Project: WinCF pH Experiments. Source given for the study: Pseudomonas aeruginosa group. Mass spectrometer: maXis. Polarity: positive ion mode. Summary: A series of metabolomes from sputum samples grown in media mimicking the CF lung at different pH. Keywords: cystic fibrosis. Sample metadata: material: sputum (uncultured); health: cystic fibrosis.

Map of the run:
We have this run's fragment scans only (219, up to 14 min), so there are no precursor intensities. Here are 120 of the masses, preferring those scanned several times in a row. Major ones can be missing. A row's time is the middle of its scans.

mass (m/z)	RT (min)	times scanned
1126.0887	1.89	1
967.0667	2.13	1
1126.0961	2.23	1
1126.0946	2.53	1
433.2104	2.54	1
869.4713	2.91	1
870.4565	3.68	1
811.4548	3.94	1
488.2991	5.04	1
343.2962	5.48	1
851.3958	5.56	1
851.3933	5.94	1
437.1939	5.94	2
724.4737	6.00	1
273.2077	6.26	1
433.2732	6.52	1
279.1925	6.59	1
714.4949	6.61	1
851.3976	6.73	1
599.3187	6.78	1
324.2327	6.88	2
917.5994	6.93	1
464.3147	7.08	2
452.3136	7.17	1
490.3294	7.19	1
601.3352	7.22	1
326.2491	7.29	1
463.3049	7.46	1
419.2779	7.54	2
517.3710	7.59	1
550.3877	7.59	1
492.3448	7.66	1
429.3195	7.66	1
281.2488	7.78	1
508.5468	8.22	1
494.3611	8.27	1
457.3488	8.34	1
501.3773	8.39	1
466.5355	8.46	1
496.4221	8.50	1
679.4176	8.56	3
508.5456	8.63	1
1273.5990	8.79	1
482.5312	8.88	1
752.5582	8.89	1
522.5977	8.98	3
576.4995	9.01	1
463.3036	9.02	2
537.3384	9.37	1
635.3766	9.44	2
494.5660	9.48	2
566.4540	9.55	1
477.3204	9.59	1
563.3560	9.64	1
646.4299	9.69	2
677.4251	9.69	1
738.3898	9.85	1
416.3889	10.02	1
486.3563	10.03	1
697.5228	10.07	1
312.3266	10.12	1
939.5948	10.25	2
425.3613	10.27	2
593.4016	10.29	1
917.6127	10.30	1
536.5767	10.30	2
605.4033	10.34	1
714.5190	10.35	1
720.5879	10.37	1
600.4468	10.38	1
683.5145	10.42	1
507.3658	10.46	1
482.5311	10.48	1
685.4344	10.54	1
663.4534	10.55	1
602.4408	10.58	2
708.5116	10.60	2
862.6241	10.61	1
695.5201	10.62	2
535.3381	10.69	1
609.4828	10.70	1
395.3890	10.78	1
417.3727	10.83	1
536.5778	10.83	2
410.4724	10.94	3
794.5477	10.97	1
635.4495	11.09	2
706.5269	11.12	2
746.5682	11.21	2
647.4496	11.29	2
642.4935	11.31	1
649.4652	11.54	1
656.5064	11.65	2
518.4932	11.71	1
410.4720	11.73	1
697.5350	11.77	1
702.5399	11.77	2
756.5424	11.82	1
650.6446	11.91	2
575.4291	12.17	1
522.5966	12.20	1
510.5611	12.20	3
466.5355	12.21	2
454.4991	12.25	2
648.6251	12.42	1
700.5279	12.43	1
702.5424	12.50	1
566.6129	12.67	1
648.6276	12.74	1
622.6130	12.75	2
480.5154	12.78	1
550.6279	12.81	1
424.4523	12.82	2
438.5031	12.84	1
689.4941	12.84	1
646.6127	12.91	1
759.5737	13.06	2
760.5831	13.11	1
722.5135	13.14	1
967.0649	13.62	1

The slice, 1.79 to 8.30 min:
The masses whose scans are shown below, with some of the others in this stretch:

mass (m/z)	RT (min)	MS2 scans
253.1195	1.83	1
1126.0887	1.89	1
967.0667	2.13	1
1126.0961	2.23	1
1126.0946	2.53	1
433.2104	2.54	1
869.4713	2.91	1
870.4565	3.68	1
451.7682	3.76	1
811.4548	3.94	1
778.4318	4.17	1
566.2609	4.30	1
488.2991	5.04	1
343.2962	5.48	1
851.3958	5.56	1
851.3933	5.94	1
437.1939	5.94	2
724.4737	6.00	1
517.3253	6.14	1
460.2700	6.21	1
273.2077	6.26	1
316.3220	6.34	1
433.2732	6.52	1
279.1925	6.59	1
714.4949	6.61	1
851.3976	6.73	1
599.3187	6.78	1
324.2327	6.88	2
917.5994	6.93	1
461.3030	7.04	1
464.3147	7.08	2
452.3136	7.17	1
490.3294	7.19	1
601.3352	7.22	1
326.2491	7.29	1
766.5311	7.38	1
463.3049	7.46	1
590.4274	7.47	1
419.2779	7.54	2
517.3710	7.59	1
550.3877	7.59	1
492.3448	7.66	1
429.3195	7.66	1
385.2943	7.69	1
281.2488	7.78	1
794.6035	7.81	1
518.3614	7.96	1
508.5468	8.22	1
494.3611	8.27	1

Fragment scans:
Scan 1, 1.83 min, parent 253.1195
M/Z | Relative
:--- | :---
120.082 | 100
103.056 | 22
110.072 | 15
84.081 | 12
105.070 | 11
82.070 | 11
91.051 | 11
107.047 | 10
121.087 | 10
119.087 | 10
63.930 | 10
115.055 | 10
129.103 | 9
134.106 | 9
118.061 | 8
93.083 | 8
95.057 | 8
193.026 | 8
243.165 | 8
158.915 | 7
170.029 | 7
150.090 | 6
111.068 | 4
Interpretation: Candidate ion formulas, none certain: C12H17N2O4+, score 0.09. Small ions: 120.082 C8H10N+, 115.055 C9H7+, 105.070 C8H9+, 84.081 C5H10N+.

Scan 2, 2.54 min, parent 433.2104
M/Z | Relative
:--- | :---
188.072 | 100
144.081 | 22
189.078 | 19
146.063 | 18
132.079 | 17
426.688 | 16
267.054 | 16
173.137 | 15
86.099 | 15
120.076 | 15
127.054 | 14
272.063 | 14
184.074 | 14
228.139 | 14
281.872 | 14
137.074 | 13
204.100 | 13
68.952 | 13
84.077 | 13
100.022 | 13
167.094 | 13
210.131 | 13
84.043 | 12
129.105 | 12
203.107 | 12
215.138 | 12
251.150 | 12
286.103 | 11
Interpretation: Small ions: 144.081 C10H10N+, 127.054 C10H7+.

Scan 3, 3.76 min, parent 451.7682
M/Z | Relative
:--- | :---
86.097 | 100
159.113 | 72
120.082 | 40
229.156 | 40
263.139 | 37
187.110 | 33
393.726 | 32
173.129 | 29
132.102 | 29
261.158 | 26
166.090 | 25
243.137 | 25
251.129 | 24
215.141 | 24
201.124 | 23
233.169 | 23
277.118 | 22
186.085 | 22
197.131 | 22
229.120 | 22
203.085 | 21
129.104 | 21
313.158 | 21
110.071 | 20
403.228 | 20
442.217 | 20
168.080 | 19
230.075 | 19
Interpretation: Small ions: 132.102 C6H14NO2+, 86.097 C5H12N+.

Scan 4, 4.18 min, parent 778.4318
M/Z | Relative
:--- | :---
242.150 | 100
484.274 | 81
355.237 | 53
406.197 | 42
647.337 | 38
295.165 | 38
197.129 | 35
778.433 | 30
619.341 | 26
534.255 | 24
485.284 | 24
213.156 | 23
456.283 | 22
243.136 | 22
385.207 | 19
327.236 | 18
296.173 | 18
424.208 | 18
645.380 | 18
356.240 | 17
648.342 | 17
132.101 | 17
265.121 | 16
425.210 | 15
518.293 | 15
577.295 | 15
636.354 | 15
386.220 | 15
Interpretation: Likely formula C37H59N7O11 ([M+H]+, ion C37H60N7O11+). Confidence 0.89.
Fragment ions:
  778.433 = precursor
  647.337 = C31H47N6O9+ loss of C6H13NO2
  645.380 = C29H53N6O10+ loss of C8H7NO
  636.354 = C26H50N7O11+ loss of C11H10
  355.237 = C22H31N2O2+
  327.236 = C11H31N6O5+
  265.121 = C18H17O2+
  242.150 = C11H20N3O3+
  197.129 = C10H17N2O2+
  132.101 = C6H14NO2+

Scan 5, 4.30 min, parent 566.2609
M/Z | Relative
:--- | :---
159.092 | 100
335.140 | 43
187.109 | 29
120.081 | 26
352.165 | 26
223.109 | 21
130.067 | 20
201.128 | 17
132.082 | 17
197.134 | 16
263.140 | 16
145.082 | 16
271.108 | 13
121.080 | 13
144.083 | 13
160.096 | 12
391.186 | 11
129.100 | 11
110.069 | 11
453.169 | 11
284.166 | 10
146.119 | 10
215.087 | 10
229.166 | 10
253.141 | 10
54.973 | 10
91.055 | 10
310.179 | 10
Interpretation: Best ion formula, uncertain: C29H36N5O7+. Confidence 0.60.
Chance of each structure for C29H35N5O7 [M+H]+:
  CC(C)C(NC(=O)C(Cc1c[nH]c2ccccc12)NC(=O)C(N)Cc1ccccc1)C(=O)NC(CC(=O)O)C(=O)O: 19%
  not listed: 81%
Fragment ions:
  453.169 = C27H23N3O4+•
  391.186 = C20H27N2O6+ loss of C9H9N3O
  352.165 = C20H22N3O3+
  335.140 = C20H19N2O3+
  310.179 = C20H24NO2+
  284.166 = C18H22NO2+
  271.108 = C15H15N2O3+
  263.140 = C14H19N2O3+
  253.141 = C12H19N3O3+•
  229.166 = C10H21N4O2+
  223.109 = C14H13N3+•
  215.087 = C5H15N2O7+
  201.128 = C14H17O+
  187.109 = C8H15N2O3+
  159.092 = C10H11N2+
  120.081 = C8H10N+
  91.055 = C7H7+

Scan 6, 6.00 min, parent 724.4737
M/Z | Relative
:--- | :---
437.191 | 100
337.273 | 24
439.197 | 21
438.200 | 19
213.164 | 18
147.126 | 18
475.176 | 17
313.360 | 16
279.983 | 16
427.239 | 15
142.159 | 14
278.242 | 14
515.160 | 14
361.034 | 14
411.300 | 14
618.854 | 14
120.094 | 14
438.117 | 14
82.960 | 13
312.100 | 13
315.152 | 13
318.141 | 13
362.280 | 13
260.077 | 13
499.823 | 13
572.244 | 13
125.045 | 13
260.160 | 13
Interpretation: Small ions: 142.159 C9H20N+.

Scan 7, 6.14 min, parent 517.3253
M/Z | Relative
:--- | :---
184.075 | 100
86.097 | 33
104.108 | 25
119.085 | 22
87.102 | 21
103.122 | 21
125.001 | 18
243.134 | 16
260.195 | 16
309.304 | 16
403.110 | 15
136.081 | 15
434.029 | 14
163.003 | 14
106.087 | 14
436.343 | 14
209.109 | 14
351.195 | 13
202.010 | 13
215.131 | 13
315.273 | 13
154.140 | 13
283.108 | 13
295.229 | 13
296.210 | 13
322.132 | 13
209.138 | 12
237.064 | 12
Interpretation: Small ions: 119.085 C9H11+, 106.087 C4H12NO2+, 104.108 C5H14NO+, 103.122 C5H15N2+, 86.097 C5H12N+.

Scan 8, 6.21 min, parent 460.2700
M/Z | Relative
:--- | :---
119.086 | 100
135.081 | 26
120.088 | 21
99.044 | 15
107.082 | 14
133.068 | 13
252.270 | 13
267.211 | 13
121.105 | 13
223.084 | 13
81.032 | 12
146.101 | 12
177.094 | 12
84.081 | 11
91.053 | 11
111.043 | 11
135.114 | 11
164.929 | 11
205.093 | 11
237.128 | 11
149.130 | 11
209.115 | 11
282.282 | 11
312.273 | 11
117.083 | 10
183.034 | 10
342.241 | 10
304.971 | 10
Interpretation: Ion formula C26H38NO6+; adduct and structure open. A better scan would help confirm this. Confidence 0.91.
Fragment ions:
  342.241 = C22H32NO2+ loss of C4H6O4
  267.211 = C20H27+ loss of C6H11NO6
  237.128 = C17H17O+
  223.084 = C11H13NO4+•
  135.081 = C9H11O+
  119.086 = C9H11+
  111.043 = C6H7O2+
  99.044 = C5H7O2+
  91.053 = C7H7+
  84.081 = C5H10N+

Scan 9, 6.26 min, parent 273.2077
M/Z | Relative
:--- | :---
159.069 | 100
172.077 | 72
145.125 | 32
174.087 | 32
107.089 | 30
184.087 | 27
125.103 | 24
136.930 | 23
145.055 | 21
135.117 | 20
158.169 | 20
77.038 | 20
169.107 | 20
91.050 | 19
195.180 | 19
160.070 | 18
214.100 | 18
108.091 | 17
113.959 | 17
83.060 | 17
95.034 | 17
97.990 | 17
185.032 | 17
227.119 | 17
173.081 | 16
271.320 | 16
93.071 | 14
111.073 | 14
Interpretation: Small ions: 83.060 C4H7N2+.

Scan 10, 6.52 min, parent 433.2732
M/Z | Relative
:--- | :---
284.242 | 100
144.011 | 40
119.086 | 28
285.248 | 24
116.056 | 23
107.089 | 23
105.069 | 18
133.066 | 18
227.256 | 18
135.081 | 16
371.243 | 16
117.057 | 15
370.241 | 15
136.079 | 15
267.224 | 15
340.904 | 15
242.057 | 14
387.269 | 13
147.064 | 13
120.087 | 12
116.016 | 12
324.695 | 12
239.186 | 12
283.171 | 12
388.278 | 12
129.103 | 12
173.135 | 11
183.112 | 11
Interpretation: Mass differences fit CH2O2 to 387.269. Small ions: 135.081 C9H11O+, 119.086 C9H11+, 105.069 C8H9+.

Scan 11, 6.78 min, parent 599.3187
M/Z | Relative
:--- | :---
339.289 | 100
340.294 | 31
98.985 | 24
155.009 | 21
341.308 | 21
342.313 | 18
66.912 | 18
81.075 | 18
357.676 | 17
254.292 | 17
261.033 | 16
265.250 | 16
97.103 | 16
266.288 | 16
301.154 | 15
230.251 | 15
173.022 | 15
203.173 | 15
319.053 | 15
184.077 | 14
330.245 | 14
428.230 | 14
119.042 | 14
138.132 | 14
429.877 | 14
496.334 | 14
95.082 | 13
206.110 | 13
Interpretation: Best ion formula, uncertain: C27H52O12P+. A better scan would help confirm this.

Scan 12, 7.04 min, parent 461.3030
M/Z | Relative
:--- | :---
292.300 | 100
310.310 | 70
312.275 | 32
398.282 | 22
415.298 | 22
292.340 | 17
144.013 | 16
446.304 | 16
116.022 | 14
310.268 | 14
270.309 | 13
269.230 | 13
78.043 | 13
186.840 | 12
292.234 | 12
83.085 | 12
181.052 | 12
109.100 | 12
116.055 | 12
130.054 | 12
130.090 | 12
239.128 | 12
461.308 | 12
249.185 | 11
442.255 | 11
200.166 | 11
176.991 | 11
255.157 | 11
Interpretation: Mass differences fit CH2O2 to 415.298. Small ions: 83.085 C6H11+.

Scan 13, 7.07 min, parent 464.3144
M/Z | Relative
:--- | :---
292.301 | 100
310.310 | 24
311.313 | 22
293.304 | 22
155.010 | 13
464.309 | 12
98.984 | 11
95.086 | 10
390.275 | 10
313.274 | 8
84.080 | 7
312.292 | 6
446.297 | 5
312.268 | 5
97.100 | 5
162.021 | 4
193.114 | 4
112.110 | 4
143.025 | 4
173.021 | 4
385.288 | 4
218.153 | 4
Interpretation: Likely formula C23H46NO6P ([M+H]+, ion C23H47NO6P+). Confidence 0.92.
Chance of each structure for C23H46NO6P [M+H]+:
  CCCCCC=CCC=CCCCCCCCCNCCOP(=O)(O)OCC(O)CO (in silico): 14%
  not listed: 86%
Fragment ions:
  464.309 = precursor
  390.275 = C20H41NO4P+ loss of C3H6O2
  385.288 = C22H42O3P+ loss of CH5NO3
  313.274 = C19H37O3+ loss of C4H10NO3P
  312.268 = C22H34N+
  310.310 = C20H40NO+ loss of C3H7O5P
  292.301 = C20H38N+ loss of C3H9O6P
  218.153 = C14H20NO+
  173.021 = C3H10O6P+
  155.010 = C3H8O5P+
  98.984 = H4O4P+
  95.086 = C7H11+
  84.080 = C5H10N+

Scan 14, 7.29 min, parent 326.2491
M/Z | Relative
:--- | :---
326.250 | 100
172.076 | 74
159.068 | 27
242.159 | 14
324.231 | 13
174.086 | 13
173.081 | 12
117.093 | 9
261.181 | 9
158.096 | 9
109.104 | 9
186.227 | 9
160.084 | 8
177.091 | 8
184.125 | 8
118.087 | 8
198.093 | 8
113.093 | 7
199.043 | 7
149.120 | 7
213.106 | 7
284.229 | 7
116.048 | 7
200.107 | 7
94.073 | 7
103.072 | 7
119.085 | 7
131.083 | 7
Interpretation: Best ion formula, uncertain: C22H32NO+.

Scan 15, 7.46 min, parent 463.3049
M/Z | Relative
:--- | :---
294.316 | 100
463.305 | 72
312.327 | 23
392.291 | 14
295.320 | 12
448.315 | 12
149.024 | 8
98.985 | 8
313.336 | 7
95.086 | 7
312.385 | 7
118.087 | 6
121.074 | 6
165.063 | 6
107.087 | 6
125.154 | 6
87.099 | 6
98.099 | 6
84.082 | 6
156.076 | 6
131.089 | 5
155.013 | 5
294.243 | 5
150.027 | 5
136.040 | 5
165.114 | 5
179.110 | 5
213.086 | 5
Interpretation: Small ions: 118.087 C5H12NO2+, 95.086 C7H11+.

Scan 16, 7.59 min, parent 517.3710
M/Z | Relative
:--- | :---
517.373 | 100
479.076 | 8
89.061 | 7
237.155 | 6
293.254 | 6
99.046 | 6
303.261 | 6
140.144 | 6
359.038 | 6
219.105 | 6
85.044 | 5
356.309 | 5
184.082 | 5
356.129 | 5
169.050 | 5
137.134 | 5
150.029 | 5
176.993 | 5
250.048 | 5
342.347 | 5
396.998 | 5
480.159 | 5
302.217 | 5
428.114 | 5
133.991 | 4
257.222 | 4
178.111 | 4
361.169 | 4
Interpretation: Best ion formula, uncertain: C26H54NaO8+. Another ion of the same compound would help confirm this.

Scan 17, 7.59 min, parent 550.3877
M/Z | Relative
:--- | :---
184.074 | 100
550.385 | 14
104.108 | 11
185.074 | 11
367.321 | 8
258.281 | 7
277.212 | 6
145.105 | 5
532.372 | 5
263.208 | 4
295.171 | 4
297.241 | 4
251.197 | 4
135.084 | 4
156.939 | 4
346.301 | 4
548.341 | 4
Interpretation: Fragments are those of a lysophosphatidylcholine. Mass fits LPC 20:1, C28H56NO7P, as [M+H]+.
Fragment ions:
  550.385 = precursor
  532.372 = C28H55NO6P+ loss of H2O
  367.321 = C23H43O3+ loss of C5H14NO4P
  297.241 = C18H33O3+
  295.171 = C20H23O2+
  104.108 = C5H14NO+

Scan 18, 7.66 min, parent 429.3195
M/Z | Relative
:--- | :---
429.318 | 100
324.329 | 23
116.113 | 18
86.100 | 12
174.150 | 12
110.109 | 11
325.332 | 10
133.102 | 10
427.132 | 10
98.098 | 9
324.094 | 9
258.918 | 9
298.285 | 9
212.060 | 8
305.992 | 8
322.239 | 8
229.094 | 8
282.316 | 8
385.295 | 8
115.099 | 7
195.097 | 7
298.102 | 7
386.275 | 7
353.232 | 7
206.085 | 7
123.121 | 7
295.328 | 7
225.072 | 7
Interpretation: Small ions: 174.150 C9H20NO2+.

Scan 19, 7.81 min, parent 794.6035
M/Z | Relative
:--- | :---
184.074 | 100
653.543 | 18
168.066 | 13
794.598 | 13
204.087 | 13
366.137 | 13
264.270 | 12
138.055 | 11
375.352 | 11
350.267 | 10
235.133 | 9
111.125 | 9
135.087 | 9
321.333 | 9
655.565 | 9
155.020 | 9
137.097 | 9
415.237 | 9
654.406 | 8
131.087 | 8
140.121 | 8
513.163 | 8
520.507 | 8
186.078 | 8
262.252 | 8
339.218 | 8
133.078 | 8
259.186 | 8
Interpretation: Level 3: PC O-38:5 | C46H84NO7P | [M+H]+.
Fragment ions:
  794.598 = precursor
  655.565 = C43H75O4+ loss of C3H10NO3P
  520.507 = C34H66NO2+
  415.237 = C25H36O3P+
  350.267 = C21H36NO3+
  262.252 = C18H32N+
  235.133 = C14H19O3+
  184.074 = C5H15NO4P+
  168.066 = C8H10NO3+
  138.055 = C7H8NO2+

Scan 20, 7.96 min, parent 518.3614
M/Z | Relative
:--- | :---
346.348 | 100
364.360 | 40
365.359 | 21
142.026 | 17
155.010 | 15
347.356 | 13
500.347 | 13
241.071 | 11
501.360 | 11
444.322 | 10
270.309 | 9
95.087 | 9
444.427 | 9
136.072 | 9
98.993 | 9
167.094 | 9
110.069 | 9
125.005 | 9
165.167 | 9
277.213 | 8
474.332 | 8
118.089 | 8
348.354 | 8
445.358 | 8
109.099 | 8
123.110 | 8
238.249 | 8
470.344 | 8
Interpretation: Probably LPE O-22:3, C27H52NO6P, as [M+H]+. Confidence 0.75.
Fragment ions:
  500.347 = C27H51NO5P+ loss of H2O
  474.332 = C25H49NO5P+ loss of C2H4O
  444.322 = C24H47NO4P+ loss of C3H6O2
  346.348 = C24H44N+ loss of C3H9O6P
  155.010 = C3H8O5P+
  142.026 = C2H9NO4P+

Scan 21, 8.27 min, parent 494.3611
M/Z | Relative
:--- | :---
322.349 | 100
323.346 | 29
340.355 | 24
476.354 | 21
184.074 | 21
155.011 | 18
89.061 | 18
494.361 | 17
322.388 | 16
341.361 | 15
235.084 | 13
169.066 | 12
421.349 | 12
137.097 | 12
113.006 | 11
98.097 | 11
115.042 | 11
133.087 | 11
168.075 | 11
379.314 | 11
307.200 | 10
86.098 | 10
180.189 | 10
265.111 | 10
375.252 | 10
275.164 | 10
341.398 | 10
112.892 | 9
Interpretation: Best ion formula, uncertain: C25H53NO6P+.

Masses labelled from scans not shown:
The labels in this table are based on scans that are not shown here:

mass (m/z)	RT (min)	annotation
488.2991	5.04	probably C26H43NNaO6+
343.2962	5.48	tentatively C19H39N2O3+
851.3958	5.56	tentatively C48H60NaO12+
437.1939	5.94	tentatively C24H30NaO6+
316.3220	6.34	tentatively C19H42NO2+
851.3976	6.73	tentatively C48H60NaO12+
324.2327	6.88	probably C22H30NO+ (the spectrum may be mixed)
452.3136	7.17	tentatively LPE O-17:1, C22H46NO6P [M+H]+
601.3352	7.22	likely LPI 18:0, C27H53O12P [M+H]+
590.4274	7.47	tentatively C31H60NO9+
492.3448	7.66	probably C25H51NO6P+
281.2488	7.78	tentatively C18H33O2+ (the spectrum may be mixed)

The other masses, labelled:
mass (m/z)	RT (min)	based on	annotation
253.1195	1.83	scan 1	unknown
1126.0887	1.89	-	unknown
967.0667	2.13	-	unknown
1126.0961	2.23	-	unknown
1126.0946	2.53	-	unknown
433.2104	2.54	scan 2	unknown
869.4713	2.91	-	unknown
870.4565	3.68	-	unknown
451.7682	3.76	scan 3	unknown
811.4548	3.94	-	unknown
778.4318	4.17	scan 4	probably C37H59N7O11 [M+H]+
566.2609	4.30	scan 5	tentatively C29H36N5O7+
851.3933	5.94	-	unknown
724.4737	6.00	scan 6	unknown
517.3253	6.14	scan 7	unknown
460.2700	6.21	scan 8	probably C26H38NO6+
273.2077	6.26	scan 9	unknown
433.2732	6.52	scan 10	unknown
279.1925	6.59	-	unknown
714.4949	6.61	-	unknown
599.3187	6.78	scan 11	tentatively C27H52O12P+
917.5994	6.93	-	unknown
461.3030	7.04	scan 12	unknown
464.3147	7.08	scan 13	probably C23H46NO6P [M+H]+
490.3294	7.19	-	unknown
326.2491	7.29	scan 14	tentatively C22H32NO+
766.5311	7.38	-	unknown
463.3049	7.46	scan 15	unknown
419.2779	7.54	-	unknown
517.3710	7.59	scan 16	tentatively C26H54NaO8+
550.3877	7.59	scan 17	LPC 20:1, C28H56NO7P [M+H]+
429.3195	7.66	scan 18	unknown
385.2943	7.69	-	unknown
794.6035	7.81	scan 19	PC O-38:5, C46H84NO7P [M+H]+
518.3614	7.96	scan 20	likely LPE O-22:3, C27H52NO6P [M+H]+
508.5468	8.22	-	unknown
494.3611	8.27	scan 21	tentatively C25H53NO6P+